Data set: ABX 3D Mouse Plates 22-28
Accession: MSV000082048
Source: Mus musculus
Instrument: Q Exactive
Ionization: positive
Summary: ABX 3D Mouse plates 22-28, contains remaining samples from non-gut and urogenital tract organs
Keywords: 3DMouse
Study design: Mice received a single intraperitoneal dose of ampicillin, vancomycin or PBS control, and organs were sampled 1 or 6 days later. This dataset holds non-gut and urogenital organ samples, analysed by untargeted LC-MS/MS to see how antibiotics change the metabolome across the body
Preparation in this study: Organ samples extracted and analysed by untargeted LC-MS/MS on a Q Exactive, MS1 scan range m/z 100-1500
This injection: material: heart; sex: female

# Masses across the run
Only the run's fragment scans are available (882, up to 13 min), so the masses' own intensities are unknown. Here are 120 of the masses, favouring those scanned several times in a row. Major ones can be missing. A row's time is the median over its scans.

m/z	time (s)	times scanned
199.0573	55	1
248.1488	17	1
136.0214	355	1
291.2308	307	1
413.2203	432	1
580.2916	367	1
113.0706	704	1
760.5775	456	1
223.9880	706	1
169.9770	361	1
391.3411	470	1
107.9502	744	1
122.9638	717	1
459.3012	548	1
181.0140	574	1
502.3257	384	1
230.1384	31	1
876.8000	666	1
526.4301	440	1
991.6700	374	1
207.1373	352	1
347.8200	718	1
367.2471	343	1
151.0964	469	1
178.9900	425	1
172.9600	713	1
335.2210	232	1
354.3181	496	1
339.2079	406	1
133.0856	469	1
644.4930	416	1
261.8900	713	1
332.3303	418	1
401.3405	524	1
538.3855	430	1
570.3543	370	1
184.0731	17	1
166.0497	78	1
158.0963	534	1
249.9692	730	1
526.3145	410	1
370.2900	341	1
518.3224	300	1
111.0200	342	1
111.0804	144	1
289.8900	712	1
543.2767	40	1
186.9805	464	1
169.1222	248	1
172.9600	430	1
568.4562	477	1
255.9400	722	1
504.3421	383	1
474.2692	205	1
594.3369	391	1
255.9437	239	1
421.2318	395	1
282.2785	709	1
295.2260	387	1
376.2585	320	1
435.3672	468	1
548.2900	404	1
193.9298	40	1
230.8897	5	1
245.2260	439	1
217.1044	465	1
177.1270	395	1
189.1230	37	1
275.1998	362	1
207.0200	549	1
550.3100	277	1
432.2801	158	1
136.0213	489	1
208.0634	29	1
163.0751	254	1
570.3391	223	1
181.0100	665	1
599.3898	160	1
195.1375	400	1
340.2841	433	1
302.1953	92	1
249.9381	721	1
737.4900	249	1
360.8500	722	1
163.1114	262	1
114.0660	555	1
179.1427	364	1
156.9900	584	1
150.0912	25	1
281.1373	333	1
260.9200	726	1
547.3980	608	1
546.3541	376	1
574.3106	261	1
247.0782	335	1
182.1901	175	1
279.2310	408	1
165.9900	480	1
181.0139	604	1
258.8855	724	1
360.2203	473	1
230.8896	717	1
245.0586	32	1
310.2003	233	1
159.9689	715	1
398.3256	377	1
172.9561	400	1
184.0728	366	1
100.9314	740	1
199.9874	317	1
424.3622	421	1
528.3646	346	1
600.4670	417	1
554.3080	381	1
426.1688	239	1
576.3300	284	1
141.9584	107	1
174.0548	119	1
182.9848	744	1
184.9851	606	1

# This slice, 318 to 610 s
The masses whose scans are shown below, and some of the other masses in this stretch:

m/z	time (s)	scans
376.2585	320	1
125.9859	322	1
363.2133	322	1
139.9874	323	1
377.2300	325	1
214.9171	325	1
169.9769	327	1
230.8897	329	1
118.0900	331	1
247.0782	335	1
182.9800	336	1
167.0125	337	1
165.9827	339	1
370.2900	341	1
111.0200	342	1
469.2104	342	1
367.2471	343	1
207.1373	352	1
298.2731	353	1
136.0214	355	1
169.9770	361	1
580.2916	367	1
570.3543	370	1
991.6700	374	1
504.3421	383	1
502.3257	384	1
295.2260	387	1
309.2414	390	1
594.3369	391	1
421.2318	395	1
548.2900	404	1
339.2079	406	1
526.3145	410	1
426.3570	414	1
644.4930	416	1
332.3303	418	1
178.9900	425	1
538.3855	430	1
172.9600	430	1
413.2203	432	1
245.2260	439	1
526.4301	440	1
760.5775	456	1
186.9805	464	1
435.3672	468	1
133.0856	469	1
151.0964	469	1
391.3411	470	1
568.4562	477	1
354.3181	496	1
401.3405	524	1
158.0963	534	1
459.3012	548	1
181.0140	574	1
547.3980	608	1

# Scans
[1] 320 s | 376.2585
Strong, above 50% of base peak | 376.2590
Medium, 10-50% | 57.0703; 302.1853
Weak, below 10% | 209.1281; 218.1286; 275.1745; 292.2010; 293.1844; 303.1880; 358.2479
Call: Likely CC(C)(C)C(=O)Nc1cc(NC(=O)C(C)(C)C)cc(NC(=O)C(C)(C)C)c1 (C21H33N3O3, [M+H]+). (p = 0.75). Class: Benzene and substituted derivatives.
Peak assignments:
57.0703 C4H9+ (*C(C)(C)C)
209.1281 C11H17N2O2+
218.1286 C12H16N3O+
275.1745 C16H23N2O2+ (*c1cc(NC(=O)C(C)(C)C)cc(NC(=O)C(C)(C)C)c1)
292.2010 C16H26N3O2+ (*Nc1cc(NC(=O)C(C)(C)C)cc(NC(=O)C(C)(C)C)c1)
302.1853 C17H24N3O2+
358.2479 C21H32N3O2+
376.2590 precursor
Chance of each structure for C21H33N3O3 [M+H]+:
75% CC(C)(C)C(=O)Nc1cc(NC(=O)C(C)(C)C)cc(NC(=O)C(C)(C)C)c1
25% not listed

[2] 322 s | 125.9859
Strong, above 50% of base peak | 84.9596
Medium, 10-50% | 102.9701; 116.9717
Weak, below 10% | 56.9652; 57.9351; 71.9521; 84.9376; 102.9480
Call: Likely inorganic or metal-containing ion. (p = 0.80)

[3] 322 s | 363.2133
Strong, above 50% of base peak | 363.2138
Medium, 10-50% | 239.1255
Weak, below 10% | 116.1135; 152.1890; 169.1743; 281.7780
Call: Tentative composition C19H32NaO5+. This scan alone may not settle the call. (p = 0.72).
Peak assignments:
239.1255 C11H20NaO4+
363.2138 precursor
Chance of each structure for C19H32O5 [M+Na]+:
15% CCCC(=O)OCC1(CO)CC(=CCC(C(C)C)C(C)C)C(=O)O1
85% not listed

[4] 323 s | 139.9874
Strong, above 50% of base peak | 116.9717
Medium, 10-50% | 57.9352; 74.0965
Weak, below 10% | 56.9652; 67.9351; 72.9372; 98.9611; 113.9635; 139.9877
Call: Likely inorganic or metal-containing ion. (p = 0.80)

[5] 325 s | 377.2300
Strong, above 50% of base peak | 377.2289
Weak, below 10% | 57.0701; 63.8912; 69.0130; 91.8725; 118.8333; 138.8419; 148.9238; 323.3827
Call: Tentative composition C20H34NaO5+. This scan alone may not settle the call.

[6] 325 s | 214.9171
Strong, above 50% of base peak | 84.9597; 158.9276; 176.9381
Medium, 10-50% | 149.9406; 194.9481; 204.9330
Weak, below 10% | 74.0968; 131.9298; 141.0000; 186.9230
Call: Likely inorganic or metal-containing ion. (p = 0.80)

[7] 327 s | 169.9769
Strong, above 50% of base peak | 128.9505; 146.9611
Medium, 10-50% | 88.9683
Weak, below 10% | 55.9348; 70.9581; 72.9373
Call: Likely inorganic or metal-containing ion. (p = 0.80)

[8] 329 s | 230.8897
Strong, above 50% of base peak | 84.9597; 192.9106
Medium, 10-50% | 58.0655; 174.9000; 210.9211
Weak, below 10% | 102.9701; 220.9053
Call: Likely inorganic or metal-containing ion. (p = 0.80)

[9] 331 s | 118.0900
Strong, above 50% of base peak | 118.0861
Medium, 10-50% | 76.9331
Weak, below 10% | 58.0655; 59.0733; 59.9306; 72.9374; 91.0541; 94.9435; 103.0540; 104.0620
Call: Formula: undetermined. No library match.

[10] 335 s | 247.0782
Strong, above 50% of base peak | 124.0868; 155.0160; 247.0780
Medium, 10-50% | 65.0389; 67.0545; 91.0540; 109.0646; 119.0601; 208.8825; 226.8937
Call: Likely 1-methyl-4-(4-methylphenyl)sulfonylbenzene, Cc1ccc(S(=O)(=O)c2ccc(C)cc2)cc1 (C14H14O2S, [M+H]+). (p = 0.75).
Peak assignments:
65.0389 C5H5+
67.0545 C5H7+
91.0540 C7H7+ (*c1ccc(C)cc1)
109.0646 C7H9O+
155.0160 C7H7O2S+ (*S(=O)(=O)c1ccc(C)cc1)
247.0780 precursor
Chance of each structure for C14H14O2S [M+H]+:
75% 1-methyl-4-(4-methylphenyl)sulfonylbenzene, Cc1ccc(S(=O)(=O)c2ccc(C)cc2)cc1
25% not listed

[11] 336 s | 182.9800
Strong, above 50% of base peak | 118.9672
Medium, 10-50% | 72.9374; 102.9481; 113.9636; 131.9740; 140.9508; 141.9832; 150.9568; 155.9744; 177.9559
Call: Likely inorganic or metal-containing ion. (p = 0.80)

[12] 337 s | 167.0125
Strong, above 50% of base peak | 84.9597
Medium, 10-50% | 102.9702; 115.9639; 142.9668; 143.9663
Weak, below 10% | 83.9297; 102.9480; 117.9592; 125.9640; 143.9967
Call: Likely inorganic or metal-containing ion. (p = 0.80)

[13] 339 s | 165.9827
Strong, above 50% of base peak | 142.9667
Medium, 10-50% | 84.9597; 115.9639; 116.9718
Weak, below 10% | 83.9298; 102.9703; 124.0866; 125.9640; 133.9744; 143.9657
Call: Likely inorganic or metal-containing ion. (p = 0.80)

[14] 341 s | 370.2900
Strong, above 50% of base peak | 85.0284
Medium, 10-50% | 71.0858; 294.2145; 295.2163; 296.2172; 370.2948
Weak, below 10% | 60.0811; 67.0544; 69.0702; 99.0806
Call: Small ions: 99.0806 C6H11O+, 85.0284 C4H5O2+, 71.0858 C5H11+, 69.0702 C5H9+, 67.0544 C5H7+, 60.0811 C3H10N+. Possible markers: 85.0284 (the acylcarnitine marker). Formula: undetermined. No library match.

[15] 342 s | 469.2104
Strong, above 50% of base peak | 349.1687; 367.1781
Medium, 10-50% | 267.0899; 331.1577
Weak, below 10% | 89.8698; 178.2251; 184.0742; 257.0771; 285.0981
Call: Candidate ion formulas, none certain: C21H33N4O6S+, score 0.09. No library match.

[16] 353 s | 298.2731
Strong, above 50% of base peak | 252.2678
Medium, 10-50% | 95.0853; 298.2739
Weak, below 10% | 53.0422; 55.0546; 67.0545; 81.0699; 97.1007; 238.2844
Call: Ion C18H36NO2+, likely [M+H]+ of C18H35NO2; structure open. (p = 0.92).
Peak assignments:
55.0546 C4H7+
67.0545 C5H7+
81.0699 C6H9+
95.0853 C7H11+
97.1007 C7H13+
252.2678 C17H34N+
298.2739 precursor
Chance of each structure for C18H35NO2 [M+H]+:
41% 2-aminooctadec-9-enoic acid, CCCCCCCCC=CCCCCCCC(N)C(=O)O
6% 6-dodecylpiperidine-2-carboxylic acid, CCCCCCCCCCCCC1CCCC(C(=O)O)N1
53% not listed

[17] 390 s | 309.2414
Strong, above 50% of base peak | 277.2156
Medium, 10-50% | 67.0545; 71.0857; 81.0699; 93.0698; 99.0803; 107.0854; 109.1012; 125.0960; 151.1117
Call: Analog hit: FA 18:3;O | [M+H]+ | delta +14.0157 | +CH2. Ion C19H33O3+, neutral C19H32O3. Probably one more CH2 (methylated form or homolog); the site is not known. Treat the relationship as a lead only.
Peak assignments:
67.0545 C5H7+
71.0857 C5H11+
81.0699 C6H9+
93.0698 C7H9+
99.0803 C6H11O+
107.0854 C8H11+
109.1012 C8H13+
125.0960 C8H13O+
151.1117 C10H15O+
277.2156 C18H29O2+

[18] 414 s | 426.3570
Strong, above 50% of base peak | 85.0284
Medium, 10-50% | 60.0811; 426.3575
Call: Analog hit: CAR 16:0 | [M+H]+ | delta +26.0157 | +C2H2. So [M+H]+ of C25H47NO4. Most simply C2H2 more (two carbons and a double bond), position undetermined.
Peak assignments:
60.0811 C3H10N+
85.0284 C4H5O2+
426.3575 precursor

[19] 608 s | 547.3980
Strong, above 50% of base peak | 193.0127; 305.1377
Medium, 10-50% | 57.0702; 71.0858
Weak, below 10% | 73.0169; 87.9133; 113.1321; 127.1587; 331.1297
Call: Ion formula C33H55O6+; adduct and structure open. (p = 1.00). Class: Benzene and substituted derivatives.
Peak assignments:
57.0702 C4H9+
71.0858 C5H11+
113.1321 C8H17+
193.0127 C9H5O5+
305.1377 C17H21O5+

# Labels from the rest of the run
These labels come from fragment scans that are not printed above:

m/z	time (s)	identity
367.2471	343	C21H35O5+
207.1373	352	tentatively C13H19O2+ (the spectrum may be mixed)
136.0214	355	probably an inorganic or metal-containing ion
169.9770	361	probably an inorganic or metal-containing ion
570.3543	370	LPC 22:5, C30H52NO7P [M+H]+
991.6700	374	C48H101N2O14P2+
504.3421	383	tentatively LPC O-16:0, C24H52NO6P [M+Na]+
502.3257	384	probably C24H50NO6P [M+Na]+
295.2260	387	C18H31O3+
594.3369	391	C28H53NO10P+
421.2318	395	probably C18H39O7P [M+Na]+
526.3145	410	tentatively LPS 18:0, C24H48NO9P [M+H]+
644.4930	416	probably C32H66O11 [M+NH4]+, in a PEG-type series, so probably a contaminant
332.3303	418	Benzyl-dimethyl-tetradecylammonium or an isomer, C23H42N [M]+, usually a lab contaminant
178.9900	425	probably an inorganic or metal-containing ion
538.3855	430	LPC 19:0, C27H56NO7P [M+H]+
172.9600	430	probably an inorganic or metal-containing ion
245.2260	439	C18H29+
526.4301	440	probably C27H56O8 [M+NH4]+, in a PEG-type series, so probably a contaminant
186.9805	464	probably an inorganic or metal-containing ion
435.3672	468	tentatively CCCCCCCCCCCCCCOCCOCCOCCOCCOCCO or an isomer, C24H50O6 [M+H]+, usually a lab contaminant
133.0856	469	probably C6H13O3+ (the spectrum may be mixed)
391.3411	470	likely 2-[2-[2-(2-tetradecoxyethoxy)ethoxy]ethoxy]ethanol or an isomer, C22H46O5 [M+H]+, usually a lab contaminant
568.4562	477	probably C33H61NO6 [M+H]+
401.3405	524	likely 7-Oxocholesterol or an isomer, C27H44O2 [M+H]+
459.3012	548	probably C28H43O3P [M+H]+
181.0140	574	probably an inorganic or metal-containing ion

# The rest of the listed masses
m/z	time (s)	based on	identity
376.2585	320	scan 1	likely CC(C)(C)C(=O)Nc1cc(NC(=O)C(C)(C)C)cc(NC(=O)C(C)(C)C)c1, C21H33N3O3 [M+H]+, usually a lab contaminant
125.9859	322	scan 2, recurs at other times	probably an inorganic or metal-containing ion (perhaps background, or a peak's tail)
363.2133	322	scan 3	tentatively C19H32NaO5+
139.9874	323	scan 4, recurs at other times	probably an inorganic or metal-containing ion (perhaps background, or a peak's tail)
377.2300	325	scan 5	tentatively C20H34NaO5+
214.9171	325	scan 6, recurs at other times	probably an inorganic or metal-containing ion (perhaps background, or a peak's tail)
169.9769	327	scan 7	probably an inorganic or metal-containing ion
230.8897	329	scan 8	probably an inorganic or metal-containing ion
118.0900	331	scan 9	unknown
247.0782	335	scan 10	likely 1-methyl-4-(4-methylphenyl)sulfonylbenzene, C14H14O2S [M+H]+, usually a lab contaminant
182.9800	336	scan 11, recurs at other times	probably an inorganic or metal-containing ion (perhaps background, or a peak's tail)
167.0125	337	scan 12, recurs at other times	probably an inorganic or metal-containing ion (perhaps background, or a peak's tail)
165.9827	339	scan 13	probably an inorganic or metal-containing ion
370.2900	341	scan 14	unknown
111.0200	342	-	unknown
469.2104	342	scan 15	unknown
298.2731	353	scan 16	probably C18H35NO2 [M+H]+
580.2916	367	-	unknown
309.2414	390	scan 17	probably C19H32O3 [M+H]+
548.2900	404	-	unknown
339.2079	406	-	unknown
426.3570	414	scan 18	probably C25H47NO4 [M+H]+
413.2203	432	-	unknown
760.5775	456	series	likely a PEG-type polymer or detergent, in a series 44.026 Da apart in neutral mass
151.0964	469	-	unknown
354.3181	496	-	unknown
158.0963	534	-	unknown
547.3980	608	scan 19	C33H55O6+